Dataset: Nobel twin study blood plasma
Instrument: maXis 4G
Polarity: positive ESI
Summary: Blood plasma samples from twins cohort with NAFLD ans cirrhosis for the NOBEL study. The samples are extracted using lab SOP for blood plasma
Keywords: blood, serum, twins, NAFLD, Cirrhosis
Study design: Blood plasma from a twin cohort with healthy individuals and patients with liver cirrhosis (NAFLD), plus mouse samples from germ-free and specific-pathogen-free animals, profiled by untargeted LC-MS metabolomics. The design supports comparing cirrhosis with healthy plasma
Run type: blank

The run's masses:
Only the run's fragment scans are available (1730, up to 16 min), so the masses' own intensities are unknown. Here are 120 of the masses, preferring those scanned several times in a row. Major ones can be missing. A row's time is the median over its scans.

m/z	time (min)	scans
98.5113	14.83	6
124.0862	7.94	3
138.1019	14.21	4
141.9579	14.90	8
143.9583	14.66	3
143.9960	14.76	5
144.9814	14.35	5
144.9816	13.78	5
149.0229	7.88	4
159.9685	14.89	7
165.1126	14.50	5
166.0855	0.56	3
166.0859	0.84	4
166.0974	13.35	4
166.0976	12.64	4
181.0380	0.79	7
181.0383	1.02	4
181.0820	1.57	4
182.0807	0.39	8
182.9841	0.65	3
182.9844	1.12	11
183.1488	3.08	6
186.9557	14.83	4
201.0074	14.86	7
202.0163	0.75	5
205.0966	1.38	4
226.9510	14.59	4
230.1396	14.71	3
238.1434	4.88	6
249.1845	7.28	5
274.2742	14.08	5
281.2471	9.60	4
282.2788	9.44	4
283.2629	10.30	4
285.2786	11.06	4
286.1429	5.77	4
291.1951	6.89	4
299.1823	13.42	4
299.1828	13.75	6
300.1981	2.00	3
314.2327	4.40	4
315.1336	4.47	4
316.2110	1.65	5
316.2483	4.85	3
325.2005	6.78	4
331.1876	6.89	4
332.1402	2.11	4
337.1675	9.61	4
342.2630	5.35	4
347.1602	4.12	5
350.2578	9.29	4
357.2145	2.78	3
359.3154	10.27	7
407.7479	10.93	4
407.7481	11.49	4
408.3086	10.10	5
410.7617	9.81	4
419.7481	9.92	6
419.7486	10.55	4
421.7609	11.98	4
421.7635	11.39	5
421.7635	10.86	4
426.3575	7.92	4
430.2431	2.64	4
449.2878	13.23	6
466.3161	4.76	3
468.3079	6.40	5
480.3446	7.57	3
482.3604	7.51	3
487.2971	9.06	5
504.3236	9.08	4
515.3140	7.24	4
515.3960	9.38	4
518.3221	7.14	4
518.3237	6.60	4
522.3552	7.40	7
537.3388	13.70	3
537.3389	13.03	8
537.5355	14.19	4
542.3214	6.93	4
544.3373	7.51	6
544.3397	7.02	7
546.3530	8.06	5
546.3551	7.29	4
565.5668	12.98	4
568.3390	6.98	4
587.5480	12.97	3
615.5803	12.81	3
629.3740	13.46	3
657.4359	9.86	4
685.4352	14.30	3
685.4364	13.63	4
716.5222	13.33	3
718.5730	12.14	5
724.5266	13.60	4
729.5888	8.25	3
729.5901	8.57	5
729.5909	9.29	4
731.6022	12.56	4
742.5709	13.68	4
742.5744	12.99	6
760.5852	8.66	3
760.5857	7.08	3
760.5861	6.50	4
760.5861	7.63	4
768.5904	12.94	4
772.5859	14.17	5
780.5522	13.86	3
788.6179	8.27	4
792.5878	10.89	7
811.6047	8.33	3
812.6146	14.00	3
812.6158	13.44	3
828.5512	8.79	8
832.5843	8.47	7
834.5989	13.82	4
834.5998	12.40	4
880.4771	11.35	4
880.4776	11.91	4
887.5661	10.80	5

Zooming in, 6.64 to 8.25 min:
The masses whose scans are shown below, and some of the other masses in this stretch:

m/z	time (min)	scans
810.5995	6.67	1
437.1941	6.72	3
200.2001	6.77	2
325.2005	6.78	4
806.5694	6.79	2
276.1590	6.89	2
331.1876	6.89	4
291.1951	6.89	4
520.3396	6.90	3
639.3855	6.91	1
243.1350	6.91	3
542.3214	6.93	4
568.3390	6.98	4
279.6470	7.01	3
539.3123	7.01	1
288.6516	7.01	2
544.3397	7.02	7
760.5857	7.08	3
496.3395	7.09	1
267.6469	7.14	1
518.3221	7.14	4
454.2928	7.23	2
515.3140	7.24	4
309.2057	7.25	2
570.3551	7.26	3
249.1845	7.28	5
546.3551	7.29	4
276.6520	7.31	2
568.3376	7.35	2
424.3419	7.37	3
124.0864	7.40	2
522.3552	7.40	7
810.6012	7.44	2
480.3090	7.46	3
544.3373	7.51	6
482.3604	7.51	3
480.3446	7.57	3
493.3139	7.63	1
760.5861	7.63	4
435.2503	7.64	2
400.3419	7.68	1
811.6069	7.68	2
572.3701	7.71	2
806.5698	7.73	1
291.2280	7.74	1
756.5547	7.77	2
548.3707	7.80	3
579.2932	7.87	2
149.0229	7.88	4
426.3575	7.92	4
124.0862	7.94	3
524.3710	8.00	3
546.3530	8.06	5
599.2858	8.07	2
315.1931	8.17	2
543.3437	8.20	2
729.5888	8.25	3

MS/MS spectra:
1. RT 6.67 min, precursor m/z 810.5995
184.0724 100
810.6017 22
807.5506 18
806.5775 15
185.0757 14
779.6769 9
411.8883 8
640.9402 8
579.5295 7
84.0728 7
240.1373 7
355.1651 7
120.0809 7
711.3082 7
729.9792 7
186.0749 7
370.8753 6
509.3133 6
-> phosphatidylcholine; PC 38:4; C46H84NO8P; [M+H]+.
Assigned peaks: 120.0809 C8H10N+; 184.0724 C5H15NO4P+; 240.1373 C16H18NO+; 355.1651 C18H28O5P+; 579.5295 C37H71O4+; 810.6017 C46H85NO8P+ precursor

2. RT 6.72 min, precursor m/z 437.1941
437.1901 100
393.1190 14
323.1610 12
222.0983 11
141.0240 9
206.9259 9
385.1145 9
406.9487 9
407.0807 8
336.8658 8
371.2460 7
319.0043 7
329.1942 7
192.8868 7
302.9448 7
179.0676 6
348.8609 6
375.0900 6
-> Tentative composition C24H30NaO6+. This scan alone may not settle the call.

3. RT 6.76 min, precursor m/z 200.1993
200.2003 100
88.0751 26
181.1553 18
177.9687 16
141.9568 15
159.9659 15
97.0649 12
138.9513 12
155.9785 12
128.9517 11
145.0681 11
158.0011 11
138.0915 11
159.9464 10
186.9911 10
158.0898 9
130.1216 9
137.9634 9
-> Tentative composition C12H26NO+. This scan alone may not settle the call. Much of the strong signal is not assigned to this ion.

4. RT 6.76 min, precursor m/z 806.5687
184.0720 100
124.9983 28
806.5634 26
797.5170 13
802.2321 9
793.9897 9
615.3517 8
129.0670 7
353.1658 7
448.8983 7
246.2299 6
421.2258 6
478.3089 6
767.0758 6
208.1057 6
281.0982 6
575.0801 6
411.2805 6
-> Lipid: PC 38:6 (C46H80NO8P, [M+H]+).
Assigned peaks: 124.9983 C2H6O4P+; 184.0720 C5H15NO4P+; 478.3089 C27H45NO4P+; 806.5634 C46H81NO8P+ precursor

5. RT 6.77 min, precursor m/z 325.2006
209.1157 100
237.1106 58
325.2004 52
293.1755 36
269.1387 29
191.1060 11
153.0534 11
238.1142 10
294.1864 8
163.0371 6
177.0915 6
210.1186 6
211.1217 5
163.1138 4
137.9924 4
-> Tentative composition C18H29O5+. This scan alone may not settle the call.
Assigned peaks: 153.0534 C8H9O3+; 191.1060 C12H15O2+; 209.1157 C12H17O3+; 237.1106 C13H17O4+ (C5H12O lost); 269.1387 C14H21O5+ (C4H8 lost); 325.2004 C18H29O5+ precursor

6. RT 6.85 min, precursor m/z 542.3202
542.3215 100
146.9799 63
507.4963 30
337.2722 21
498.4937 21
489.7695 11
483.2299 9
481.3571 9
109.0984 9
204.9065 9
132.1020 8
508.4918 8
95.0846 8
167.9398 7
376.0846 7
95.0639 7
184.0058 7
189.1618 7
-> Composition C26H50NNaO7P+; not identified further. This scan alone may not settle the call.

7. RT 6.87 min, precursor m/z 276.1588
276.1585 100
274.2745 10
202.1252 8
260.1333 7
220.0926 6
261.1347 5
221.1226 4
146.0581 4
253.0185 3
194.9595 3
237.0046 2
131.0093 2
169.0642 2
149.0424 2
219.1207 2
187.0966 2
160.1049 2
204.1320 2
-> Tentative composition C16H22NO3+.

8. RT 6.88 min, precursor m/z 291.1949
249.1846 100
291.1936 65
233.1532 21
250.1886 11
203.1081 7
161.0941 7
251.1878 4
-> Composition C18H27O3+; not identified further. This scan alone may not settle the call.
Assigned peaks: 233.1532 C15H21O2+ (C3H6O lost); 249.1846 C16H25O2+ (C2H2O lost); 291.1936 C18H27O3+ precursor
Structure candidates for C18H26O3 [M+H]+, most likely first: Octinoxate, CCCCC(CC)COC(=O)C=Cc1ccc(OC)cc1 (10%); other (90%)

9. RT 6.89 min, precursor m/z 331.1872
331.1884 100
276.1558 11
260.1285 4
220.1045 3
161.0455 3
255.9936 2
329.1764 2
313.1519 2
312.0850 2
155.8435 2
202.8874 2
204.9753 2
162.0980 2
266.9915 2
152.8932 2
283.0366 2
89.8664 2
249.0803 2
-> Tentative composition C18H28NaO4+. This scan alone may not settle the call.

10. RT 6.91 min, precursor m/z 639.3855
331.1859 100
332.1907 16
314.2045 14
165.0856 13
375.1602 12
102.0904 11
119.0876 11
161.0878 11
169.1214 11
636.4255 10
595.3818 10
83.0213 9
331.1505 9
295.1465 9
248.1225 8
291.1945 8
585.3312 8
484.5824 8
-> Tentative composition C36H56NaO8+.
Assigned peaks: 169.1214 C10H17O2+; 291.1945 C18H27O3+; 295.1465 C23H19+; 331.1859 C18H28NaO4+

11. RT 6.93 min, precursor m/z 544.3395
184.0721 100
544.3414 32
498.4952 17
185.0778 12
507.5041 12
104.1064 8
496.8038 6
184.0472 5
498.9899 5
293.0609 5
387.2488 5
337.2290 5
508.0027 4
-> lysophosphatidylcholine; LPC 20:4; C28H50NO7P; [M+H]+. The chain is known only by its carbons and double bonds.
Assigned peaks: 104.1064 C5H14NO+; 184.0721 C5H15NO4P+; 387.2488 C17H40O7P+; 544.3414 C28H51NO7P+ precursor

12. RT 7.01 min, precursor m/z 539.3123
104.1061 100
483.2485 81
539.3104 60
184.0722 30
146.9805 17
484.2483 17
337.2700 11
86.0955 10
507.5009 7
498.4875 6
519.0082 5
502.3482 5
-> Neutral losses: C4H8 to 483.2485. By mass alone: 104.1061 C5H14NO+, 86.0955 C5H12N+. Often a marker: 104.1061 (choline); isomers are possible.

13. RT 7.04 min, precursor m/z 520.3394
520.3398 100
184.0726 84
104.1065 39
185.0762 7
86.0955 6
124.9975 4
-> Fragments are those of a lysophosphatidylcholine. Mass fits LPC 18:2, C26H50NO7P, as [M+H]+. Double-bond position and branching are not determined.
Assigned peaks: 86.0955 C5H12N+; 104.1065 C5H14NO+; 184.0726 C5H15NO4P+; 520.3398 C26H51NO7P+ precursor

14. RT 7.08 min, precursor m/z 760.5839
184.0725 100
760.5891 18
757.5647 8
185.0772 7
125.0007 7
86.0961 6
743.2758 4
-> PC 34:1, C42H82NO8P, [M+H]+; phosphatidylcholine by its class-specific fragments.
Assigned peaks: 86.0961 C5H12N+; 184.0725 C5H15NO4P+; 760.5891 C42H83NO8P+ precursor

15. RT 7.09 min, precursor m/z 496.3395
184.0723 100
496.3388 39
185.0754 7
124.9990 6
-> Composition C24H51NO7P+; not identified further. Class: Glycerophospholipids.
Assigned peaks: 124.9990 C2H6O4P+; 184.0723 C5H15NO4P+; 496.3388 C24H51NO7P+ precursor

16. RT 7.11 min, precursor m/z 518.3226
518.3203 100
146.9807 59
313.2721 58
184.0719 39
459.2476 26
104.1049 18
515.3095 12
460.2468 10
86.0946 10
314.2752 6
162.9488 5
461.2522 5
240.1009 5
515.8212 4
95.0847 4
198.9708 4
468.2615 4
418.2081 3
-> Lipid LPC 16:0 (C24H50NO7P, [M+Na]+); chains and positions are not fixed.
Assigned peaks: 95.0847 C7H11+; 146.9807 C2H5NaO4P+; 313.2721 C19H37O3+; 459.2476 C21H41NaO7P+ (C3H9N lost)

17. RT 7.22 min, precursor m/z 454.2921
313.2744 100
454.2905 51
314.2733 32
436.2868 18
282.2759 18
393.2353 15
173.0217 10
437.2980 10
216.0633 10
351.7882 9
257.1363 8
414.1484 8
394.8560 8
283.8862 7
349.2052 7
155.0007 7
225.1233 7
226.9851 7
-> Lipid: LPE 16:0 (C21H44NO7P, [M+H]+). Branching and the place of the chain on the backbone are not determined.
Assigned peaks: 225.1233 C9H22O4P+; 282.2759 C18H36NO+; 454.2905 C21H45NO7P+ precursor

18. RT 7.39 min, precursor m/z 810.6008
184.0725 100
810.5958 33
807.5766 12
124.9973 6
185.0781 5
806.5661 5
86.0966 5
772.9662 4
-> [M+H]+ of PC 38:4, C46H84NO8P (rule-based lipid annotation).
Assigned peaks: 86.0966 C5H12N+; 184.0725 C5H15NO4P+; 810.5958 C46H85NO8P+ precursor

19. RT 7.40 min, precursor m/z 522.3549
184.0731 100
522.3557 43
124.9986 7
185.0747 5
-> Lipid: LPC 18:1 (C26H52NO7P, [M+H]+).
Assigned peaks: 124.9986 C2H6O4P+; 184.0731 C5H15NO4P+; 522.3557 C26H53NO7P+ precursor

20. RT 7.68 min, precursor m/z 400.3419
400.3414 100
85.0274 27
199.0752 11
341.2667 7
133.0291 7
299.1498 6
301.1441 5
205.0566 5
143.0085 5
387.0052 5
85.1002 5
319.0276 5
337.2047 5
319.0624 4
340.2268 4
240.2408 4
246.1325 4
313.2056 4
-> [M+H]+ of CAR 16:0, C23H45NO4 (rule-based lipid annotation). The spectrum gives chain length, not branching or attachment site.
Assigned peaks: 85.0274 C4H5O2+; 85.1002 C6H13+; 341.2667 C20H37O4+ (C3H9N lost); 400.3414 C23H46NO4+ precursor

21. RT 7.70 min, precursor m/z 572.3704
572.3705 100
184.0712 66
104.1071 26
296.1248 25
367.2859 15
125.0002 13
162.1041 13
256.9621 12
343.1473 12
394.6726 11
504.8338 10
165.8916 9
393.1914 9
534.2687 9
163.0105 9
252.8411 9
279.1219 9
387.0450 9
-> [M+H]+ of LPC 22:4, C30H54NO7P (rule-based lipid annotation).
Assigned peaks: 104.1071 C5H14NO+; 125.0002 C2H6O4P+; 184.0712 C5H15NO4P+; 572.3705 C30H55NO7P+ precursor

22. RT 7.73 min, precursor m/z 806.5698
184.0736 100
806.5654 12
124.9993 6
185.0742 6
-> phosphatidylcholine; PC 38:6; C46H80NO8P; [M+H]+.
Assigned peaks: 124.9993 C2H6O4P+; 806.5654 C46H81NO8P+ precursor

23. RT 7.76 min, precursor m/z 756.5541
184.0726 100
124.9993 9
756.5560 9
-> PC 34:3, C42H78NO8P, [M+H]+; phosphatidylcholine by its class-specific fragments.
Assigned peaks: 124.9993 C2H6O4P+; 184.0726 C5H15NO4P+; 756.5560 C42H79NO8P+ precursor

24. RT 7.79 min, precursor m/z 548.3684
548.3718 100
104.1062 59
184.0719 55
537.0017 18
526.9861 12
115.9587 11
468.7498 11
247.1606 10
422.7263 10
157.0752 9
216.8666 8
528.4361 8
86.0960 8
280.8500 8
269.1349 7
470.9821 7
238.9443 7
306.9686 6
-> Fragments are those of a lysophosphatidylcholine. Mass fits LPC 20:2, C28H54NO7P, as [M+H]+.
Assigned peaks: 86.0960 C5H12N+; 104.1062 C5H14NO+; 184.0719 C5H15NO4P+; 548.3718 C28H55NO7P+ precursor

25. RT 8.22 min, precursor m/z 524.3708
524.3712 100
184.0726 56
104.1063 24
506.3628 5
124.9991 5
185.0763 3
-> [M+H]+ of LPC 18:0, C26H54NO7P (rule-based lipid annotation).
Assigned peaks: 104.1063 C5H14NO+; 124.9991 C2H6O4P+; 184.0726 C5H15NO4P+; 524.3712 C26H55NO7P+ precursor

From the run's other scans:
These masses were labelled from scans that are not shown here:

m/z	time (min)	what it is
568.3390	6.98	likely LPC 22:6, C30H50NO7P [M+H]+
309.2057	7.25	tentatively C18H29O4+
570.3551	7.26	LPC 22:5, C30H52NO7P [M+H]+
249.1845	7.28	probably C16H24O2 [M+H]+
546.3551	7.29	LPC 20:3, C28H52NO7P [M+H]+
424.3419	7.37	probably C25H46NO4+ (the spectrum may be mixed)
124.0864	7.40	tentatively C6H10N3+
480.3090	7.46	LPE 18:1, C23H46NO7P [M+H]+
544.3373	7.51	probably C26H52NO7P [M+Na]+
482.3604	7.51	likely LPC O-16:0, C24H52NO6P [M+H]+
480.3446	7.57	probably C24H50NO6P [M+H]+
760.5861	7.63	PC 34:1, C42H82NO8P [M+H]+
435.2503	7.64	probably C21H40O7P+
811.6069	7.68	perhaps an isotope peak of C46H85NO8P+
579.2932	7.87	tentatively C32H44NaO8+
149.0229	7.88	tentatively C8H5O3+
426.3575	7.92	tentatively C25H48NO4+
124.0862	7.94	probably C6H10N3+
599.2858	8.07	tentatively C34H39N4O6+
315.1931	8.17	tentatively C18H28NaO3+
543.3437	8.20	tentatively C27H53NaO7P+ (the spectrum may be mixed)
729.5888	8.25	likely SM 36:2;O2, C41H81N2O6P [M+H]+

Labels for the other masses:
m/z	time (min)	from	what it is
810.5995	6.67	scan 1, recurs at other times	PC 38:4, C46H84NO8P [M+H]+ (perhaps background, or a peak's tail)
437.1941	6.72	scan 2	tentatively C24H30NaO6+
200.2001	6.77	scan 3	tentatively C12H26NO+ (the spectrum may be mixed)
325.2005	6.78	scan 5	tentatively C18H29O5+
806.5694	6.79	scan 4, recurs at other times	PC 38:6, C46H80NO8P [M+H]+ (perhaps background, or a peak's tail)
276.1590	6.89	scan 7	tentatively C16H22NO3+
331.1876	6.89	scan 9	tentatively C18H28NaO4+
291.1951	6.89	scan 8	probably C18H27O3+
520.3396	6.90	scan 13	LPC 18:2, C26H50NO7P [M+H]+
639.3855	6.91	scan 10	tentatively C36H56NaO8+
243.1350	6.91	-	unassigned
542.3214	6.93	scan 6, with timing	probably [M+Na]+ of the molecule that gives 520.3396 (LPC 18:2)
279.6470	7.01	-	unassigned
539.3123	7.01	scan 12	unassigned
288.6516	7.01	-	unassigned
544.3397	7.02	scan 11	LPC 20:4, C28H50NO7P [M+H]+
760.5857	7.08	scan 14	PC 34:1, C42H82NO8P [M+H]+
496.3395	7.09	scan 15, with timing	probably [M+H]+ of the molecule that gives 518.3221 (LPC 16:0)
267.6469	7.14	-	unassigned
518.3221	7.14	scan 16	LPC 16:0, C24H50NO7P [M+Na]+
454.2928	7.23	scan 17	LPE 16:0, C21H44NO7P [M+H]+
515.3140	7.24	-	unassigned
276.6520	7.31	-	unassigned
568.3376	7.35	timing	probably [M+Na]+ of the molecule that gives 546.3551 (LPC 20:3)
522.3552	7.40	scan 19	LPC 18:1, C26H52NO7P [M+H]+
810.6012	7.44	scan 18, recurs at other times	PC 38:4, C46H84NO8P [M+H]+ (perhaps background, or a peak's tail)
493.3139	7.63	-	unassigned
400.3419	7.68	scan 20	CAR 16:0, C23H45NO4 [M+H]+
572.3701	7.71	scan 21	LPC 22:4, C30H54NO7P [M+H]+
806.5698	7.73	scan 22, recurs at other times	PC 38:6, C46H80NO8P [M+H]+ (perhaps background, or a peak's tail)
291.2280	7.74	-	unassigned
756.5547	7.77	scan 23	PC 34:3, C42H78NO8P [M+H]+
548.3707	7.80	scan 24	LPC 20:2, C28H54NO7P [M+H]+
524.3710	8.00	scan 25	LPC 18:0, C26H54NO7P [M+H]+
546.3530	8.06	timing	probably [M+Na]+ of the molecule that gives 524.3710 (LPC 18:0)

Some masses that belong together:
- At 6.90 min, 2 masses probably come from one molecule, LPC 18:2 (C26H50NO7P): 520.3396 [M+H]+ and 542.3214 [M+Na]+.
- At 7.14 min, 2 masses probably come from one molecule, LPC 16:0 (C24H50NO7P): 518.3221 [M+Na]+ and 496.3395 [M+H]+.
- At 7.29 min, 2 masses probably come from one molecule, LPC 20:3 (C28H52NO7P): 546.3551 [M+H]+ and 568.3376 [M+Na]+.
- At 8.00 min, 2 masses probably come from one molecule, LPC 18:0 (C26H54NO7P): 524.3710 [M+H]+ and 546.3530 [M+Na]+.